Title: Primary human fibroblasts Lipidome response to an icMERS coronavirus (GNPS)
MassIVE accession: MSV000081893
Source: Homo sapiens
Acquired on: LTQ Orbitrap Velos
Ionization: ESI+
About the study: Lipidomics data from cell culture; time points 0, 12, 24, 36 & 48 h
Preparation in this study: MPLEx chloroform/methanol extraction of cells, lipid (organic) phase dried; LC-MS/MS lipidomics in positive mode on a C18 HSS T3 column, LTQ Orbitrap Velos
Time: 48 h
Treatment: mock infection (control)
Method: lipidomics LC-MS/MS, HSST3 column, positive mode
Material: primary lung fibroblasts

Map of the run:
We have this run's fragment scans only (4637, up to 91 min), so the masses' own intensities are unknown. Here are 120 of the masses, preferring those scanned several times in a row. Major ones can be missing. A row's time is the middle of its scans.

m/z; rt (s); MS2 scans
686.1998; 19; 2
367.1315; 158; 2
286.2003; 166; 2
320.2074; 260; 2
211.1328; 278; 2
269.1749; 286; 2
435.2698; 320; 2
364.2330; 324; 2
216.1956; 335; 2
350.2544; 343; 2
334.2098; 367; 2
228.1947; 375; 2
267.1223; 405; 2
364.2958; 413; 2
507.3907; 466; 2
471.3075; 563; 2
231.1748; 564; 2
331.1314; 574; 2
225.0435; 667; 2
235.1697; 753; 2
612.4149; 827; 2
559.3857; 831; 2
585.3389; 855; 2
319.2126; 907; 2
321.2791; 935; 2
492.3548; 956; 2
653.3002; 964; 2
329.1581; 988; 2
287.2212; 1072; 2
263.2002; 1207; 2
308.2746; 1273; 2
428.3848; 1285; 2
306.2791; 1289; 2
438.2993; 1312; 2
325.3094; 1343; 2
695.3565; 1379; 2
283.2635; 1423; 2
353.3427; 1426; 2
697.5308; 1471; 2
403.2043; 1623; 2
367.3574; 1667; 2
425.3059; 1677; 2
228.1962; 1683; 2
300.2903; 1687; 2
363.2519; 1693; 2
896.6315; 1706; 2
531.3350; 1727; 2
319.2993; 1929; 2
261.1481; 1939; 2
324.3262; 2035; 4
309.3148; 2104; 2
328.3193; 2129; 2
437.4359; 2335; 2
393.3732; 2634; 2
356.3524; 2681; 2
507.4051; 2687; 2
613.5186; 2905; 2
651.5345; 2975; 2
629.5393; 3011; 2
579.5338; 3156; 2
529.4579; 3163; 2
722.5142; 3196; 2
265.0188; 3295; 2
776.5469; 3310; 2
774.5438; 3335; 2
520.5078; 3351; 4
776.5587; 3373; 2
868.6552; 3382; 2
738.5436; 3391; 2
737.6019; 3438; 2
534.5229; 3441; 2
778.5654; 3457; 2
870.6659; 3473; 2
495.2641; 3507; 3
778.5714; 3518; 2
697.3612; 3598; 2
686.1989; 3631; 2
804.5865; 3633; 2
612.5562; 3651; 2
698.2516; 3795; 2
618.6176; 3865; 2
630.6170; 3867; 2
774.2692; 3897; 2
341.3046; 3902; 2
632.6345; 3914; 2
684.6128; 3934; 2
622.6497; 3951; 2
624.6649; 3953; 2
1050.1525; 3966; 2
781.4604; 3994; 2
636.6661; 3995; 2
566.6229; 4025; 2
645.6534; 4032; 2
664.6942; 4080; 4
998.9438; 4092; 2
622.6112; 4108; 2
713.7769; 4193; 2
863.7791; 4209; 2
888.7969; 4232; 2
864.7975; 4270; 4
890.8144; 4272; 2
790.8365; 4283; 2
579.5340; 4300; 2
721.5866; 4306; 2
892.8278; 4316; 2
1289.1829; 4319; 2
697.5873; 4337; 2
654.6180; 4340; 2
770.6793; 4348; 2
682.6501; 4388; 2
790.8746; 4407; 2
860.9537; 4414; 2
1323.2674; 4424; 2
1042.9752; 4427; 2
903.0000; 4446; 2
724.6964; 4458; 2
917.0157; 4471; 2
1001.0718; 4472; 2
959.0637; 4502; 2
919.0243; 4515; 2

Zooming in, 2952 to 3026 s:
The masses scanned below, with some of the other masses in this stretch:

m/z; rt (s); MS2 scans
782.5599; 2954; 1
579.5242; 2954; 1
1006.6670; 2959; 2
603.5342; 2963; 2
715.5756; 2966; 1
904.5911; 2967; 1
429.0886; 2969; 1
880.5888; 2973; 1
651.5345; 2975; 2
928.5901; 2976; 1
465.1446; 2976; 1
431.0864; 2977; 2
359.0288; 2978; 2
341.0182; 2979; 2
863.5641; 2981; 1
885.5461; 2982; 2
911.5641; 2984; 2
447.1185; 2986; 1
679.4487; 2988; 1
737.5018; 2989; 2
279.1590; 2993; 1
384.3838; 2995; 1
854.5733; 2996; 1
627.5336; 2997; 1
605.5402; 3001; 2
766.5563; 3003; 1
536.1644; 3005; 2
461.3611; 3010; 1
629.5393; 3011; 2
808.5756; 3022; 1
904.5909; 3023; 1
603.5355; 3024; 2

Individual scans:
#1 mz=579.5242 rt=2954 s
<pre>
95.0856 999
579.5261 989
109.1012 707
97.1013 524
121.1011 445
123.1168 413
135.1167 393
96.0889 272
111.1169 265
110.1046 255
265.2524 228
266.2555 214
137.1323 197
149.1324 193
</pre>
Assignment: Small ions: 111.1169 C8H15+, 97.1013 C7H13+.

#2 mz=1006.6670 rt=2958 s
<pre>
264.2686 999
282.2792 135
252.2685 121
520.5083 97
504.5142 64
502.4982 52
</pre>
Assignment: Ion C52H96NO17+, likely [M+H-H2O]+ of C52H97NO18; structure open. Estimated probability 0.98. Likely class: Sphingolipids.
Structure candidates for C52H97NO18 [M+H-H2O]+, most likely first: CCCCCCCCCCCCCC=CC(O)C(COC1OC(CO)C(OC2OC(CO)C(OC3OC(CO)C(O)C(O)C3O)C(O)C2O)C(O)C1O)NC(=O)CCCCCCCCCCCCCCC, p=24%; iGb3Cer d18:1/16:0, CCCCCCCCCCCCCC=CC(O)C(COC1OC(CO)C(OC2OC(CO)C(O)C(OC3OC(CO)C(O)C(O)C3O)C2O)C(O)C1O)NC(=O)CCCCCCCCCCCCCCC, p=6%; CCCCCCCCCCCCCC=CC(O)C(COC1OC(COC2OC(COC3OC(CO)C(O)C(O)C3O)C(O)C(O)C2O)C(O)C(O)C1O)NC(=O)CCCCCCCCCCCCCCC, p=4%; not listed, p=66%
Assigned peaks: 504.5142 = C34H66NO+; 502.4982 = C34H64NO+; 282.2792 = C18H36NO+; 264.2686 = C18H34N+; 252.2685 = C17H34N+

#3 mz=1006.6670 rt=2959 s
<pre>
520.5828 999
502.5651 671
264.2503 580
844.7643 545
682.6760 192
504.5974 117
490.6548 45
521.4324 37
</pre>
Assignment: Ion formula probably C52H96NO17+. This scan alone may not settle the call. Some main peaks are unassigned, so the spectrum may be mixed.

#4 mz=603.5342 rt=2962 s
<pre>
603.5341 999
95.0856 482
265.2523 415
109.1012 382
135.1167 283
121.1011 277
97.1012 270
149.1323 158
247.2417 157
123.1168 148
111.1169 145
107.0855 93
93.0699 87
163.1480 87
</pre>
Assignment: Ion C39H71O4+, likely [M+H-H2O]+ of C39H72O5; structure open. Estimated probability 0.90. Likely class: Glycerolipids. This scan alone may not settle the call.
Assigned peaks: 603.5341 = precursor; 265.2523 = C18H33O+; 247.2417 = C18H31+; 163.1480 = C12H19+; 149.1323 = C11H17+; 135.1167 = C10H15+; 123.1168 = C9H15+; 121.1011 = C9H13+; 111.1169 = C8H15+; 109.1012 = C8H13+; 107.0855 = C8H11+; 97.1012 = C7H13+; 95.0856 = C7H11+; 93.0699 = C7H9+

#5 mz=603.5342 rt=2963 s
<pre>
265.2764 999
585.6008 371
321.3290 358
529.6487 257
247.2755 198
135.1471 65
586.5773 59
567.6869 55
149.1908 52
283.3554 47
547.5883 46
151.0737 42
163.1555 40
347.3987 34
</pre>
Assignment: Ion formula probably C39H71O4+. Some main peaks are unassigned, so the spectrum may be mixed.

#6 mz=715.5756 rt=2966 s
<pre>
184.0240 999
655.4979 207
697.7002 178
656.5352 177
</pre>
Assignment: Candidate ion formulas, none certain: C40H80N2O6P+ 0.13.

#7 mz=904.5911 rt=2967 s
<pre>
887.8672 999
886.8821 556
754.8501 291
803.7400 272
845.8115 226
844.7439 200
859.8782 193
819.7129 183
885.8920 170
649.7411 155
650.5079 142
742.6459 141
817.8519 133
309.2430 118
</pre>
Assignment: Ion formula probably C47H87NO13P+. Some main peaks are unassigned, so the spectrum may be mixed.

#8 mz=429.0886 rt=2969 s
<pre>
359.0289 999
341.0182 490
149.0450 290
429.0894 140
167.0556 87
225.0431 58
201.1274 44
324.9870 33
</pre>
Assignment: Reads as siloxane background ion. Estimated probability 0.95.

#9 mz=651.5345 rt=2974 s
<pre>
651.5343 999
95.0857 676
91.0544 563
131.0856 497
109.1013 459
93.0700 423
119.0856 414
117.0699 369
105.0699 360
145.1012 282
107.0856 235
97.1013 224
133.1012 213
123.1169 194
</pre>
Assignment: Ion C43H71O4+, likely [M+H-H2O]+ of C43H72O5; structure open. Estimated probability 0.95. Likely class: Glycerolipids.
Assigned peaks: 651.5343 = precursor; 145.1012 = C11H13+; 133.1012 = C10H13+; 131.0856 = C10H11+; 123.1169 = C9H15+; 119.0856 = C9H11+; 117.0699 = C9H9+; 109.1013 = C8H13+; 107.0856 = C8H11+; 105.0699 = C8H9+; 97.1013 = C7H13+; 95.0857 = C7H11+; 93.0700 = C7H9+; 91.0544 = C7H7+

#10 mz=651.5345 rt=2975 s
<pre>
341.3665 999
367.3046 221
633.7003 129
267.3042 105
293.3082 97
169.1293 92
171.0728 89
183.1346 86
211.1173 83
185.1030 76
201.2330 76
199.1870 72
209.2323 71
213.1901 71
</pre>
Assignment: Ion formula C43H71O4+; adduct and structure open. This scan alone may not settle the call. Some main peaks are unassigned, so the spectrum may be mixed.

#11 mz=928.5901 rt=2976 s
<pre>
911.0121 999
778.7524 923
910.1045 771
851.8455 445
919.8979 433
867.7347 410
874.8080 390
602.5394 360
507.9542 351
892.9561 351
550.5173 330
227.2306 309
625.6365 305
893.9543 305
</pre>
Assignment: Ion formula probably C49H87NO13P+. This scan alone may not settle the call. Some main peaks are unassigned, so the spectrum may be mixed.

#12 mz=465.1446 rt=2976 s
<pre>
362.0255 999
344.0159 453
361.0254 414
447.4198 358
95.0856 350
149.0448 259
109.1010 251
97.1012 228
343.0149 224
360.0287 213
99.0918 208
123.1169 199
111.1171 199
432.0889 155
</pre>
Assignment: Small ions: 111.1171 C8H15+, 99.0918 C5H11N2+, 97.1012 C7H13+.

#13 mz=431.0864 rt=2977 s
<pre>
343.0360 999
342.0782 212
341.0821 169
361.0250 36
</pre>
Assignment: Candidate ion formulas, none certain: C15H19N4O9S+ 0.09.

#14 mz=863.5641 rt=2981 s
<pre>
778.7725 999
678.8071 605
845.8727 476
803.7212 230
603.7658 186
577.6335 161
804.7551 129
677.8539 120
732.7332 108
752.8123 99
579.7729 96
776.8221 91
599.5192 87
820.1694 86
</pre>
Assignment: Ion formula C45H84O13P+; adduct and structure open. This ion alone may not settle the call. Some main peaks are unassigned, so the spectrum may be mixed.

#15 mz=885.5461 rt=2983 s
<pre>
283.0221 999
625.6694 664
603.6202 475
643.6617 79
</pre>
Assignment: Ion formula C45H83NaO13P+; adduct and structure open. This scan alone may not settle the call.

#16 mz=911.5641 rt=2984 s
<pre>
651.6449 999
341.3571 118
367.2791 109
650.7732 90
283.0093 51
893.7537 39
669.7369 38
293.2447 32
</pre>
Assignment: Ion C49H84O13P+, likely [M+H]+ of C49H83O13P; structure open. Estimated probability 0.87. Likely class: Glycerophospholipids. This scan alone may not settle the call.

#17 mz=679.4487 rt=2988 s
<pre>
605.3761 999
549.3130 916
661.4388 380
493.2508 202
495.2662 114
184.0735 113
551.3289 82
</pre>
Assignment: Precursor loses H2O to 661.4388. Candidate ion formulas, none certain: C37H63N2O9+ 0.15; C44H59N2O4+ 0.10.

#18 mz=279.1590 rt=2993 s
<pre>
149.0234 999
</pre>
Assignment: Tentatively Dibutyl phthalate, CCCCOC(=O)c1ccccc1C(=O)OCCCC or a related isomer (C16H22O4, [M+H]+). Estimated probability 0.51. Likely class: Benzene and substituted derivatives.
Assigned peaks: 149.0234 = C8H5O3+

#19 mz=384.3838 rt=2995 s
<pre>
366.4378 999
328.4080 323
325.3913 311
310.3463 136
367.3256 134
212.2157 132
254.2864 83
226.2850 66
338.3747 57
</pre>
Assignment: Ion formula probably C24H50NO2+.

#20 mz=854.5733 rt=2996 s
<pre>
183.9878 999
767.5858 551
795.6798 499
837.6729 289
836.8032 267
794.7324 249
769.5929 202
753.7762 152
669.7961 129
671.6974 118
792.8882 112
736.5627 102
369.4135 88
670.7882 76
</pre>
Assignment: Ion formula probably C50H81NO8P+. This scan alone may not settle the call.

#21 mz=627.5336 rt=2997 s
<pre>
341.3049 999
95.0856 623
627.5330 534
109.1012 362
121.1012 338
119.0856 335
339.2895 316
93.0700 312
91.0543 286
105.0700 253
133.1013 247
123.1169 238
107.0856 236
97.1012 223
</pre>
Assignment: Ion C41H71O4+, likely [M+H-H2O]+ of C41H72O5; structure open. Estimated probability 0.95. Likely class: Glycerolipids.
Assigned peaks: 627.5330 = precursor; 341.3049 = C21H41O3+; 339.2895 = C21H39O3+; 133.1013 = C10H13+; 123.1169 = C9H15+; 121.1012 = C9H13+; 119.0856 = C9H11+; 109.1012 = C8H13+; 107.0856 = C8H11+; 105.0700 = C8H9+; 97.1012 = C7H13+; 95.0856 = C7H11+; 93.0700 = C7H9+; 91.0543 = C7H7+

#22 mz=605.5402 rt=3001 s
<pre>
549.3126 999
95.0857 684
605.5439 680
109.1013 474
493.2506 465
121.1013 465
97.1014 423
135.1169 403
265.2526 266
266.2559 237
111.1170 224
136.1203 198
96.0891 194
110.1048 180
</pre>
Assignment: Small ions: 111.1170 C8H15+, 97.1014 C7H13+.

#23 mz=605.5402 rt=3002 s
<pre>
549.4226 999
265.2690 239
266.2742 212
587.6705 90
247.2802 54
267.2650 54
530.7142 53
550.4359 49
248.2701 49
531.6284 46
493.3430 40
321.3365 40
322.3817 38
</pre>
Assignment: Ion formula probably C39H71O4+. What was isolated is the M+2 isotope of that ion.

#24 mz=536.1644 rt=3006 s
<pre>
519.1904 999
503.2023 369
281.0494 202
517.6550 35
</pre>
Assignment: Reads as siloxane background ion. This scan alone may not settle the call. Estimated probability 0.93.

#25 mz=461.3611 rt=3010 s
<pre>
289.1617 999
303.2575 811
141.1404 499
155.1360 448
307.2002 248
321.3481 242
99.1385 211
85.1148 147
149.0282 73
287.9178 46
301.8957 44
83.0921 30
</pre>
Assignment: Ion formula probably C29H49O4+. This scan alone may not settle the call. Some main peaks are unassigned, so the spectrum may be mixed.

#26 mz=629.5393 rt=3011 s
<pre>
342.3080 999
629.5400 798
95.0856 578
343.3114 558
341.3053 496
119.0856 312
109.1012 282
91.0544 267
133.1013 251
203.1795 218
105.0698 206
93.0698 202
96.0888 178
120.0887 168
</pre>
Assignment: Unknown.

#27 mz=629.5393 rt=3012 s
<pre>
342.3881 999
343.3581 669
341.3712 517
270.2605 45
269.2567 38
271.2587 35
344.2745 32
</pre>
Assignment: Ion formula probably C41H71O4+. What was isolated is the M+2 isotope of that ion.

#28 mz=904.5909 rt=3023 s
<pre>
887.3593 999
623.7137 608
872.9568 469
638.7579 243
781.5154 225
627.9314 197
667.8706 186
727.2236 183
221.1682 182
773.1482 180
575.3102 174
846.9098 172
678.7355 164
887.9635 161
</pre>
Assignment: Ion formula probably C47H87NO13P+. Some main peaks are unassigned, so the spectrum may be mixed.

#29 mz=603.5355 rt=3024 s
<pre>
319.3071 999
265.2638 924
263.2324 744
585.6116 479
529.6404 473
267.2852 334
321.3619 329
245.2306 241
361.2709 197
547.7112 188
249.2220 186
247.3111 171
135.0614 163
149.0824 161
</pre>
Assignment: Ion formula probably C39H71O4+.

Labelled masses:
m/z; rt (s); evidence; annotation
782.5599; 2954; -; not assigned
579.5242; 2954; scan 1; not assigned
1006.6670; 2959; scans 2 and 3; probably C52H97NO18 [M+H-H2O]+
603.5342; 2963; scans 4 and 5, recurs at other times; probably C39H72O5 [M+H-H2O]+ (perhaps background, or a peak's tail)
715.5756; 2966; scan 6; not assigned
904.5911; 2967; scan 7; tentatively C47H87NO13P+ (the spectrum may be mixed)
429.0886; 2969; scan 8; probably a siloxane background ion
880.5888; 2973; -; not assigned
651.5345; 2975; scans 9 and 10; probably C43H72O5 [M+H-H2O]+
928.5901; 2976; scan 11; tentatively C49H87NO13P+ (the spectrum may be mixed)
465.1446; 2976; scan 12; not assigned
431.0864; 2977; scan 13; not assigned
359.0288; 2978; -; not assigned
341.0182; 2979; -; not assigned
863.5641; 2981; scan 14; probably C45H84O13P+ (the spectrum may be mixed)
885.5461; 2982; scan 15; probably C45H83NaO13P+
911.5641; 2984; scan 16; probably C49H83O13P [M+H]+
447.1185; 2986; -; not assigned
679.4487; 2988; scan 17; not assigned
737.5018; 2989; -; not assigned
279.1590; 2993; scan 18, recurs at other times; tentatively Dibutyl phthalate or an isomer, C16H22O4 [M+H]+, usually a lab contaminant (perhaps background, or a peak's tail)
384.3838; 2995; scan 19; tentatively C24H50NO2+
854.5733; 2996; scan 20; tentatively C50H81NO8P+
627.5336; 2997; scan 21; probably C41H72O5 [M+H-H2O]+
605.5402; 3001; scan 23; perhaps an isotope peak of C39H71O4+
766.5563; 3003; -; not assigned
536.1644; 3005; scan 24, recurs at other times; probably a siloxane background ion (perhaps background, or a peak's tail)
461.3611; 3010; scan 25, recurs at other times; tentatively C29H49O4+ (the spectrum may be mixed) (perhaps background, or a peak's tail)
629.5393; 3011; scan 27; perhaps an isotope peak of C41H71O4+
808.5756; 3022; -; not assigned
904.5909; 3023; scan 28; tentatively C47H87NO13P+ (the spectrum may be mixed)
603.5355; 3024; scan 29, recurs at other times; tentatively C39H71O4+ (perhaps background, or a peak's tail)